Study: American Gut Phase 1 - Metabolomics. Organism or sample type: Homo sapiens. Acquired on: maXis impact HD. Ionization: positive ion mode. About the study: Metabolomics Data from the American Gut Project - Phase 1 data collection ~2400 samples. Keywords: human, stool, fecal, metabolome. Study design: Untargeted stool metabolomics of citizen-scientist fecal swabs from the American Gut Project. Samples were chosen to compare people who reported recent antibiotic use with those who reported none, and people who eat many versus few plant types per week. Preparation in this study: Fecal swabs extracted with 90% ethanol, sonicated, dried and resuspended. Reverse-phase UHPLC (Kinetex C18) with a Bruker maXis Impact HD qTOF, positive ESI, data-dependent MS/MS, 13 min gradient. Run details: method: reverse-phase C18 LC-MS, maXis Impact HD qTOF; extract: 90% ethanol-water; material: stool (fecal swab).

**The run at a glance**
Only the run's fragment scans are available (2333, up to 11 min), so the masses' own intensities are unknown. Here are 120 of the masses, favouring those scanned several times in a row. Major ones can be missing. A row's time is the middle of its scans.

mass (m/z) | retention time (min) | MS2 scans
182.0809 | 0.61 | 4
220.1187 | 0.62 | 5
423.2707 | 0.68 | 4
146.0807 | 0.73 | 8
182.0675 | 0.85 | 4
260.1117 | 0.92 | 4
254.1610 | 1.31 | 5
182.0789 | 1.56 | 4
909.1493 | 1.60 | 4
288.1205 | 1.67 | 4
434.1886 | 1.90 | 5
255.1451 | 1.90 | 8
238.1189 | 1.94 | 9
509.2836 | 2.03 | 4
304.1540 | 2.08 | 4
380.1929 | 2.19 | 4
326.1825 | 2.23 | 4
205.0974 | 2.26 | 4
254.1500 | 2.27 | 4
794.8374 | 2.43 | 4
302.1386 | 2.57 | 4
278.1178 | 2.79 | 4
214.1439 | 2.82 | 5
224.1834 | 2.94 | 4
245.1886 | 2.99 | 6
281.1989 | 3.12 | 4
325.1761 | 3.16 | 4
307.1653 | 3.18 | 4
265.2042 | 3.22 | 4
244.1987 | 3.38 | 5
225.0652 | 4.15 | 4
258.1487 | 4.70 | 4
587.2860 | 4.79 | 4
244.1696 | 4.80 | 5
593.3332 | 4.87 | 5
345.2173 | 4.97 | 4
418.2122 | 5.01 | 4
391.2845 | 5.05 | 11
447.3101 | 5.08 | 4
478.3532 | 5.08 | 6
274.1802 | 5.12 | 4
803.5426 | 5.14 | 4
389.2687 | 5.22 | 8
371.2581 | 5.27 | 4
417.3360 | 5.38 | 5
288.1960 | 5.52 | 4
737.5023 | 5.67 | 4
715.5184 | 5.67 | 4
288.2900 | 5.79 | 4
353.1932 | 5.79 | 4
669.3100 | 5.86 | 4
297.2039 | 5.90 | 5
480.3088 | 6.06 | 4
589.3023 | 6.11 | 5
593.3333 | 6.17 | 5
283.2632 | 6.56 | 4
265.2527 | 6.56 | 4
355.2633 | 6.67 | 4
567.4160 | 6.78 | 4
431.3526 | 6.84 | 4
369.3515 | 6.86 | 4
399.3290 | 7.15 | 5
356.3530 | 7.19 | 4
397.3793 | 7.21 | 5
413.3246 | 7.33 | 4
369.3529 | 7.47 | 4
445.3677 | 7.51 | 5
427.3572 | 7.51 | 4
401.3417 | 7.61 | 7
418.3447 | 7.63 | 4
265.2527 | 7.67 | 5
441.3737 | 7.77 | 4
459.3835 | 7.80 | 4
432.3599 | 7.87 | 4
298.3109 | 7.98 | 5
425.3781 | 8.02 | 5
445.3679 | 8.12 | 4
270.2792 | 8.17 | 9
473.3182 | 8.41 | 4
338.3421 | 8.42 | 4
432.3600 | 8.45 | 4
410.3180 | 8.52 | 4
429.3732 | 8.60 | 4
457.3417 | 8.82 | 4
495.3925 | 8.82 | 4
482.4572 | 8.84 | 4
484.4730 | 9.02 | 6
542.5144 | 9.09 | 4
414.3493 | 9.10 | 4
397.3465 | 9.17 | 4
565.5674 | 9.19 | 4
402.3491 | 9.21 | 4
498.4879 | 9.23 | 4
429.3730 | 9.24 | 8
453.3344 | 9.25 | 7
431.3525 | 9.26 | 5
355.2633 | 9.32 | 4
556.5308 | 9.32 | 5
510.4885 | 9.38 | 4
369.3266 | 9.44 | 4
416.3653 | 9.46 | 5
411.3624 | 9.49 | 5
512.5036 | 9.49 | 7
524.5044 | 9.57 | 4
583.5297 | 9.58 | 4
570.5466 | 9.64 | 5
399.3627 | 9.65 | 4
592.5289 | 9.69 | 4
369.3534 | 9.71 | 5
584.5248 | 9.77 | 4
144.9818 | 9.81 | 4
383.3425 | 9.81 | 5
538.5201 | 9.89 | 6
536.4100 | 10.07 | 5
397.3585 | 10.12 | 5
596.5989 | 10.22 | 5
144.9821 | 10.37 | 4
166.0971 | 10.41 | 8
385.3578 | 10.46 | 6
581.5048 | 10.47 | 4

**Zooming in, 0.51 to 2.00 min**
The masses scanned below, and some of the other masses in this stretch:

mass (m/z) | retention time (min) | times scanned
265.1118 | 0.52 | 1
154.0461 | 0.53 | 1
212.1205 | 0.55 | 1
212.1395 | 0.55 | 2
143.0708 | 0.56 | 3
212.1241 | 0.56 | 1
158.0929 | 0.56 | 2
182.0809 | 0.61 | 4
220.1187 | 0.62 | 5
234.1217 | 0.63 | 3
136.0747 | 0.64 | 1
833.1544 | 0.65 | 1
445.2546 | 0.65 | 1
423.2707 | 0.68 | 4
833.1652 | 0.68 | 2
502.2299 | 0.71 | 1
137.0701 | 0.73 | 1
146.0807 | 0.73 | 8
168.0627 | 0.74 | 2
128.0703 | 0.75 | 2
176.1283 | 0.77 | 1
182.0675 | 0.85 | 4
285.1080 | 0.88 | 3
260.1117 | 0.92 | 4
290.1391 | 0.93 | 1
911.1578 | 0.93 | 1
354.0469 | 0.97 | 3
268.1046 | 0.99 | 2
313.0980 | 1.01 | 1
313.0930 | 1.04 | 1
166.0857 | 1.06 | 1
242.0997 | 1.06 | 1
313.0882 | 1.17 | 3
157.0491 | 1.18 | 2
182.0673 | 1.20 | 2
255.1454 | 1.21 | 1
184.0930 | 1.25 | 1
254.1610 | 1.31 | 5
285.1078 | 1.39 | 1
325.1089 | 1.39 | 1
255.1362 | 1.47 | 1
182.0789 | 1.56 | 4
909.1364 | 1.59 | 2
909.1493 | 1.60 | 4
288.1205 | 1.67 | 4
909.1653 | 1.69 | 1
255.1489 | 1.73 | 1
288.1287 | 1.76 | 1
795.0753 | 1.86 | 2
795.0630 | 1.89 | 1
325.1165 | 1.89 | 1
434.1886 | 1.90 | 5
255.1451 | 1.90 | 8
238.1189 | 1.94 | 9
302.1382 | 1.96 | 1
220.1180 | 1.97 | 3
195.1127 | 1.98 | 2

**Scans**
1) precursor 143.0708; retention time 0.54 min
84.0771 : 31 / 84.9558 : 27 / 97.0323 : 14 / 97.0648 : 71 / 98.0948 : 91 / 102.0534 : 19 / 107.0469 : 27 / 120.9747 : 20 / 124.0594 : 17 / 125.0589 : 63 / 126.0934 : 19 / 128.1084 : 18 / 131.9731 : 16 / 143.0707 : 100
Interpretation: Ion formula probably C7H11O3+. A better scan would help confirm this.

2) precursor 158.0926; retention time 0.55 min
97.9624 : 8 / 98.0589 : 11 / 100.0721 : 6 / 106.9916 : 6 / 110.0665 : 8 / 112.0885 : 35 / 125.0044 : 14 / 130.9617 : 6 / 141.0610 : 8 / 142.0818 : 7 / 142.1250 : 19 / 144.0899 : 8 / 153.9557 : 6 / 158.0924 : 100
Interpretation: Ion formula probably C6H12N3O2+. This spectrum alone may not be enough to confirm it.

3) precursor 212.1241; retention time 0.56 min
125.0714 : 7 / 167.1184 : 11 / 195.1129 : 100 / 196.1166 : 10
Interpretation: Formula: undetermined. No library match.

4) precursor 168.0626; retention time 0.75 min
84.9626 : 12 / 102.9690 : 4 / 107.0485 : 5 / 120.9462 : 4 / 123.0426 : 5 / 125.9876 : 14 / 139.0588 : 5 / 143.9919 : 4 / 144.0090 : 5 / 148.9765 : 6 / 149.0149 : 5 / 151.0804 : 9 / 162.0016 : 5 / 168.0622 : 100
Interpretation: Ion formula probably C6H11NNaO3+. Another ion of the same compound would help confirm this.

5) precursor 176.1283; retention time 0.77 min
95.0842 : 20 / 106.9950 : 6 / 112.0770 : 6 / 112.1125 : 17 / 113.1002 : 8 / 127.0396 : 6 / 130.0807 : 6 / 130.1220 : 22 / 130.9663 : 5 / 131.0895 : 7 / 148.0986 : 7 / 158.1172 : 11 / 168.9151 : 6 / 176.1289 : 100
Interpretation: Ion C8H18NO3+, likely [M+H]+ of C8H17NO3; structure open.

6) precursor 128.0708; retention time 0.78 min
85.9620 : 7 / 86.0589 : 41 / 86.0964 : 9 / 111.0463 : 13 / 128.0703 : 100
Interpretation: Ion formula probably C6H10NO2+.

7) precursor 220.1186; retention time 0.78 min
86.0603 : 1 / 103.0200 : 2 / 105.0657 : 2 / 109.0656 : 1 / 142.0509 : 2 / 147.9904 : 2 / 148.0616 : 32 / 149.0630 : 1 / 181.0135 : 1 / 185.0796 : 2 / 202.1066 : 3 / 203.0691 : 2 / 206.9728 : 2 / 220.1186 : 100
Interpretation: Tentatively Zeatin, CC(=CCNc1nc[nH]c2ncnc1-2)CO (C10H13N5O, [M+H]+). A better scan would help confirm this. (p = 0.54).
Fragment ions:
  86.0603 C4H8NO+ loss of C6H6N4
  109.0656 C7H9O+ loss of C3H5N5
  148.0616 C6H6N5+ loss of C4H8O
  220.1186 C10H14N5O+ precursor
Possible structures for C10H13N5O [M+H]+ (probability):
  Zeatin, CC(=CCNc1nc[nH]c2ncnc1-2)CO 0.54
  3-ethyl-1-(7H-purin-6-yl)azetidin-3-ol, CCC1(O)CN(c2ncnc3nc[nH]c23)C1 0.08
  something else 0.38

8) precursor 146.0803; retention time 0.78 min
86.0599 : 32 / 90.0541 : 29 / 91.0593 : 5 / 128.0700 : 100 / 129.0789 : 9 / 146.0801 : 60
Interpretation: Ion C6H12NO3+, likely [M+H]+ of C6H11NO3; structure open. (p = 0.81).
Fragment ions:
  86.0599 C4H8NO+ loss of C2H4O2
  90.0541 C3H8NO2+ loss of C3H4O
  128.0700 C6H10NO2+ loss of H2O
  146.0801 C6H12NO3+ precursor

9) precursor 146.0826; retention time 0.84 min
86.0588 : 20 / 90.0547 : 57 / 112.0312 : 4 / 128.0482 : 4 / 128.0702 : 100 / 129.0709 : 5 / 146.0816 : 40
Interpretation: Ion C6H12NO3+, likely [M+H]+ of C6H11NO3; structure open. (p = 0.78).
Fragment ions:
  90.0547 C3H8NO2+ loss of C3H4O
  128.0702 C6H10NO2+ loss of H2O
  146.0816 C6H12NO3+ precursor

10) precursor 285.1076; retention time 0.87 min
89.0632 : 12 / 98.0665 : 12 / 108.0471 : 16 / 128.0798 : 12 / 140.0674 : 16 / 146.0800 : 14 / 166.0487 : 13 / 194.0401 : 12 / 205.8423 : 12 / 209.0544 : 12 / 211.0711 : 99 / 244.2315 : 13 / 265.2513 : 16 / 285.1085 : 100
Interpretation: Composition C12H17N2O6+; not identified further. A better scan would help confirm this.

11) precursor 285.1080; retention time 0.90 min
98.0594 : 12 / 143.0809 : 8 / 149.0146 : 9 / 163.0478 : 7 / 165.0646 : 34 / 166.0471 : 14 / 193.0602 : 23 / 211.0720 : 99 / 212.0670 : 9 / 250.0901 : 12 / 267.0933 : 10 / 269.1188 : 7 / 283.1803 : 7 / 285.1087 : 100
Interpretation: Ion C12H17N2O6+, likely [M+H]+ of C12H16N2O6; structure open. (p = 0.83).
Fragment ions:
  98.0594 C5H8NO+ loss of C7H9NO5
  143.0809 C6H11N2O2+ loss of C6H6O4
  193.0602 C9H9N2O3+ loss of C3H8O3
  211.0720 C9H11N2O4+ loss of C3H6O2
  285.1087 C12H17N2O6+ precursor

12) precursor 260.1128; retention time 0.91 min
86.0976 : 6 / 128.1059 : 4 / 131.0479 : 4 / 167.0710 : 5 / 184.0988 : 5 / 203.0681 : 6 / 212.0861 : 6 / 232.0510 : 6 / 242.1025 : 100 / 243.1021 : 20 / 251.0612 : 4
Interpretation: Precursor loses H2O to 242.1025. Formula candidates: C11H18NO6+ 0.65. Top candidate: [M+H]+ of C11H17NO6. If C11H18NO6+: fragment formulas: 242.1025 C11H16NO5+, 167.0710 C9H11O3+, 128.1059 C7H14NO+. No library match.

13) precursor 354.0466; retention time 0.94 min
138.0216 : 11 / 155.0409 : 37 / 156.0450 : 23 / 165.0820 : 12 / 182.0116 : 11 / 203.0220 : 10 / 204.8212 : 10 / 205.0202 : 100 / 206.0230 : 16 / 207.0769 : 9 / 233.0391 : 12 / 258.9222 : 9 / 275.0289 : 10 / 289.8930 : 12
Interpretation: Likely Famotidine sulfoxide, NC(N)=Nc1nc(CS(=O)CCC(N)=NS(N)(=O)=O)cs1 (C8H15N7O3S3, [M+H]+). (p = 0.71).
Fragment ions:
  138.0216 C3H8NO3S+
  205.0202 C5H9N4OS2+ loss of C3H7N3O2S
  233.0391 C6H11N5OS2+•
Possible structures for C8H15N7O3S3 [M+H]+ (probability):
  Famotidine sulfoxide, NC(N)=Nc1nc(CS(=O)CCC(N)=NS(N)(=O)=O)cs1 0.71
  something else 0.29

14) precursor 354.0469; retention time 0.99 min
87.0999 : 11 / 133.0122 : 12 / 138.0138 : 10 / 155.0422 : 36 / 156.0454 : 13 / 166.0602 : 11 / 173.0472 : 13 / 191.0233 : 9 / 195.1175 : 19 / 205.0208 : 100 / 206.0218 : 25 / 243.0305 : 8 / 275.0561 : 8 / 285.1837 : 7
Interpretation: Ion C8H16N7O3S3+, likely [M+H]+ of C8H15N7O3S3; structure open. (p = 0.83).
Fragment ions:
  191.0233 C4H7N4O3S+ loss of C4H9N3S2
  205.0208 C5H9N4OS2+ loss of C3H7N3O2S
Possible structures for C8H15N7O3S3 [M+H]+ (probability):
  Famotidine sulfoxide, NC(N)=Nc1nc(CS(=O)CCC(N)=NS(N)(=O)=O)cs1 0.38
  NC(N)=Nc1nc(CSCC(O)C(N)=NS(N)(=O)=O)cs1 (in silico) 0.04
  something else 0.58

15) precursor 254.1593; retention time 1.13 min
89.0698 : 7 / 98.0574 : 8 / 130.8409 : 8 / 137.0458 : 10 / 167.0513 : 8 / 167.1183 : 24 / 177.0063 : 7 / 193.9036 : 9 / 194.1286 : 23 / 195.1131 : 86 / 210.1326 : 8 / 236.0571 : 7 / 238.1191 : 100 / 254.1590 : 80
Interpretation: Small ions: 137.0458 C5H5N4O+. Formula: undetermined. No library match.

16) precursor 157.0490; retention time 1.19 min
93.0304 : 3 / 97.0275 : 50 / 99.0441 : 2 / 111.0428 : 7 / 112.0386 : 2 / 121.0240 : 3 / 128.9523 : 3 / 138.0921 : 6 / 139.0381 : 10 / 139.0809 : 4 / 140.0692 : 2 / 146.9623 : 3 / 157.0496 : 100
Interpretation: Ion C7H9O4+, likely [M+H]+ of C7H8O4; structure open. A better scan would help confirm this. (p = 0.82).
Fragment ions:
  97.0275 C5H5O2+ loss of C2H4O2
  99.0441 C5H7O2+ loss of C2H2O2
  139.0381 C7H7O3+ loss of H2O
  157.0496 C7H9O4+ precursor

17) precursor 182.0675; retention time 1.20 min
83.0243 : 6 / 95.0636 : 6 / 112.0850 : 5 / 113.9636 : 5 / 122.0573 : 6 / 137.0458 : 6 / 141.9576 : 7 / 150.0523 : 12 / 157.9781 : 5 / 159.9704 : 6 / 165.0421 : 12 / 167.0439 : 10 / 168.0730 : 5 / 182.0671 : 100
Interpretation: Ion formula probably C6H8N5O2+. This spectrum alone may not be enough to confirm it.

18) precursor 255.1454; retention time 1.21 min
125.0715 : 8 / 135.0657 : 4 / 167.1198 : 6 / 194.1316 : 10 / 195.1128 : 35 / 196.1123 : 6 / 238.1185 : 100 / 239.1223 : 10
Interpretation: Ion formula probably C11H19N4O3+. A better scan would help confirm this. (p = 0.69).
Fragment ions:
  125.0715 C6H9N2O+ loss of C5H10N2O2
  135.0657 C6H7N4+ loss of C5H12O3
  195.1128 C10H15N2O2+ loss of CH4N2O
  238.1185 C11H16N3O3+ loss of NH3

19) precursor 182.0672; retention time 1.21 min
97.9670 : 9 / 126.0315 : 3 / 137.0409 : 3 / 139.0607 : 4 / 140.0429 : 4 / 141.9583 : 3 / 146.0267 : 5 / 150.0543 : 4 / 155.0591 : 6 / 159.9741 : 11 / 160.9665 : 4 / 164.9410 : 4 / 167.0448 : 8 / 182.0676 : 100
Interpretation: Ion formula probably C6H8N5O2+. This spectrum alone may not be enough to confirm it.

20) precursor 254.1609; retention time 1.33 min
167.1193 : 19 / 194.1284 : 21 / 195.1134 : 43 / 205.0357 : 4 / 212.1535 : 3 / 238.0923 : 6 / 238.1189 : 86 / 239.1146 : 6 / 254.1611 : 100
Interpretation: Composition C11H20N5O2+; not identified further. A better scan would help confirm this.

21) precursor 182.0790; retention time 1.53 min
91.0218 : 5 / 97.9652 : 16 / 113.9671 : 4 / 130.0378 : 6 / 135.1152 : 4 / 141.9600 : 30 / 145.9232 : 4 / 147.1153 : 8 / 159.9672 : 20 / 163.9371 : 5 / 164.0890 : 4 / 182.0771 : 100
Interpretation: Reads as inorganic or metal-containing ion. (p = 0.80)

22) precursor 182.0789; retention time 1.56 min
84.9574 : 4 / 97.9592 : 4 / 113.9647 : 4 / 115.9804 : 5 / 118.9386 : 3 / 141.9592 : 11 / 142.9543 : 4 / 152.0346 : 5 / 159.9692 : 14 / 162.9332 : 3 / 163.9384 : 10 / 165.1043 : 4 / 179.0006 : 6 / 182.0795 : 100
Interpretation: Reads as inorganic or metal-containing ion. A better scan would help confirm this. (p = 0.78)

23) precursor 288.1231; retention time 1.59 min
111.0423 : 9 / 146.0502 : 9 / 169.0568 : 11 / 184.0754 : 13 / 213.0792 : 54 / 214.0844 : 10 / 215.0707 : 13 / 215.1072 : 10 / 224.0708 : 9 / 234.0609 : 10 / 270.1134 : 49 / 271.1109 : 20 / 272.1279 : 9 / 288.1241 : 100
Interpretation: Ion C16H18NO4+, likely [M+H]+ of C16H17NO4; structure open.

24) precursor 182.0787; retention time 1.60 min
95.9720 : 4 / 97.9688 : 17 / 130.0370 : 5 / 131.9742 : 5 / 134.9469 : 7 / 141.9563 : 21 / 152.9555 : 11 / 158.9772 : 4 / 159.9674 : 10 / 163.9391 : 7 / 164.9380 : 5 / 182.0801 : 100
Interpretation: Reads as inorganic or metal-containing ion. A better scan would help confirm this. (p = 0.78)

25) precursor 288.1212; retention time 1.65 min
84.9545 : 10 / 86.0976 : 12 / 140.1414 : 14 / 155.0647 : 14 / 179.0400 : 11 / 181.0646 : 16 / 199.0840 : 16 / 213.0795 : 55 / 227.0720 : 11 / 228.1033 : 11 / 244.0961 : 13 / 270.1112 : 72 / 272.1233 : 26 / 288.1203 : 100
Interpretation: Ion formula probably C14H19NNaO4+. Another ion of the same compound would help confirm this.

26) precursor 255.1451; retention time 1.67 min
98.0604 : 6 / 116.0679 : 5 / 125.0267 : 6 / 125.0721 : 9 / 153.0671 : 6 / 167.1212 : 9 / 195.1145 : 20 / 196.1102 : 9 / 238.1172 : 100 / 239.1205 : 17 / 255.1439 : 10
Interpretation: Ion formula probably C11H19N4O3+. A better scan would help confirm this.

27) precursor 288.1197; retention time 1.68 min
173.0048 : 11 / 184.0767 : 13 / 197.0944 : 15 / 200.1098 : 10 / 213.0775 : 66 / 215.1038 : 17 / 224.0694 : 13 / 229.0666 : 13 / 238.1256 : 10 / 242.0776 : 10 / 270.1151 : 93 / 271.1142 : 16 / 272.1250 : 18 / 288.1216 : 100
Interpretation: Precursor loses C2H6O to 242.0776. Formula: undetermined. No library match.

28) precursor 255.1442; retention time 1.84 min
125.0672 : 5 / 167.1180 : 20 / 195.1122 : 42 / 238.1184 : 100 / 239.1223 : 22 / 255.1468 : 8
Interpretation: Precursor loses NH3 to 238.1184. Formula candidates: C11H19N4O3+ 0.89. Top candidate: [M+H]+ of C11H18N4O3. If C11H19N4O3+: fragment formulas: 238.1184 C11H16N3O3+, 195.1122 C10H15N2O2+, 167.1180 C9H15N2O+. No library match.

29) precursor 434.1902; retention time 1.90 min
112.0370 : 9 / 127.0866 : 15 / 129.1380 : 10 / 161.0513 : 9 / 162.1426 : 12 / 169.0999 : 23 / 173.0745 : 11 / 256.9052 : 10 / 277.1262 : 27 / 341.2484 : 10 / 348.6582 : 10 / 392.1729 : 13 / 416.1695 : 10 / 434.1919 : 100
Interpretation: Small ions: 129.1380 C7H17N2+, 127.0866 C6H11N2O+. Formula: undetermined. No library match.

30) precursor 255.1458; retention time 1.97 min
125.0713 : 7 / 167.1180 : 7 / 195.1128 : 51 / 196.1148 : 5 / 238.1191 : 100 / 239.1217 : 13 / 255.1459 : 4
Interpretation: Ion C11H19N4O3+, likely [M+H]+ of C11H18N4O3; structure open. (p = 0.78).
Fragment ions:
  125.0713 C6H9N2O+ loss of C5H10N2O2
  167.1180 C9H15N2O+ loss of C2H4N2O2
  195.1128 C10H15N2O2+ loss of CH4N2O
  238.1191 C11H16N3O3+ loss of NH3
  255.1459 C11H19N4O3+ precursor
Possible structures for C11H18N4O3 [M+H]+ (probability):
  NC(=O)NCCCC1NC(=O)C2CCCN2C1=O (in silico) 0.22
  something else 0.78

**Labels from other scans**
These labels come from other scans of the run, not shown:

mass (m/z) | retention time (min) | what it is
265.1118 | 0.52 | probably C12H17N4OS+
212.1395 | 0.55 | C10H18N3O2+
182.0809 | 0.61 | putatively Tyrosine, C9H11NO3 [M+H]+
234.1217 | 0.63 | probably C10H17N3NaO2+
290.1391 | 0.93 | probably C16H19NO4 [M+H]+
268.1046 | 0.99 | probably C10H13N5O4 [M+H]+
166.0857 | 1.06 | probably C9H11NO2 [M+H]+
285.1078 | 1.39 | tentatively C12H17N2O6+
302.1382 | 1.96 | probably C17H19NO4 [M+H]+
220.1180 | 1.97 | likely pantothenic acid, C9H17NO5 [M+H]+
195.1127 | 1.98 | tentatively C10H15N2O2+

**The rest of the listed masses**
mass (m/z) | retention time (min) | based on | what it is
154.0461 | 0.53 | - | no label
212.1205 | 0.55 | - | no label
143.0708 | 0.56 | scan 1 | tentatively C7H11O3+
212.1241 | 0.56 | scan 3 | no label
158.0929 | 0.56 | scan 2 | tentatively C6H12N3O2+
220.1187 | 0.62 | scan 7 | tentatively Zeatin, C10H13N5O [M+H]+
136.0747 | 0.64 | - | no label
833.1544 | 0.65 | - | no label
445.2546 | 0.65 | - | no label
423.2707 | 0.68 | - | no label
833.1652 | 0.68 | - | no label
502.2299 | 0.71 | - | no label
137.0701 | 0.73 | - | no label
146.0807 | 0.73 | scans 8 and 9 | probably C6H11NO3 [M+H]+
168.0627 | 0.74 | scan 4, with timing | probably [M+Na]+ of the molecule that gives 146.0807 (C6H11NO3)
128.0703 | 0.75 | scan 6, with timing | probably [M+H-H2O]+ of the molecule that gives 146.0807 (C6H11NO3)
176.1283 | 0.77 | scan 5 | probably C8H17NO3 [M+H]+
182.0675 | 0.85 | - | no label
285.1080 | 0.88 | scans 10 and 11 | probably C12H16N2O6 [M+H]+
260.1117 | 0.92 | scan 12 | no label
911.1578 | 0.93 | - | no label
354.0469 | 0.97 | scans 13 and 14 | likely Famotidine sulfoxide, C8H15N7O3S3 [M+H]+
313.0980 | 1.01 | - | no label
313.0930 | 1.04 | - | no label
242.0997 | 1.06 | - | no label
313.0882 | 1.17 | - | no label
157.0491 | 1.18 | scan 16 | probably C7H8O4 [M+H]+
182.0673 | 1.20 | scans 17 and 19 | tentatively C6H8N5O2+
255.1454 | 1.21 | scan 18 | tentatively C11H19N4O3+
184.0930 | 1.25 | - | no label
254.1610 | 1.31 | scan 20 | probably C11H20N5O2+
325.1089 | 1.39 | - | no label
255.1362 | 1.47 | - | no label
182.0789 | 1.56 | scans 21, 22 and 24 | probably an inorganic or metal-containing ion
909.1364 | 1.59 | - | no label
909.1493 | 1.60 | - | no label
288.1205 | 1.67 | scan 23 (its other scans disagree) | probably C16H17NO4 [M+H]+
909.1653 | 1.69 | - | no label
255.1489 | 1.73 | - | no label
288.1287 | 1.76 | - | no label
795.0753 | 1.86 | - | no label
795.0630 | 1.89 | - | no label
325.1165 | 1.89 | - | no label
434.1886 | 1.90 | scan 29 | no label
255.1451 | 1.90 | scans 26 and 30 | probably C11H18N4O3 [M+H]+
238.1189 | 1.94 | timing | probably [M+H-NH3]+ of the molecule that gives 255.1451 (C11H18N4O3)

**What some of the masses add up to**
- At 0.73 min, 3 masses probably come from one molecule, C6H11NO3: 146.0807 [M+H]+, 168.0627 [M+Na]+ and 128.0703 [M+H-H2O]+.
- At 1.90 min, 2 masses probably come from one molecule, C11H18N4O3: 255.1451 [M+H]+ and 238.1189 [M+H-NH3]+.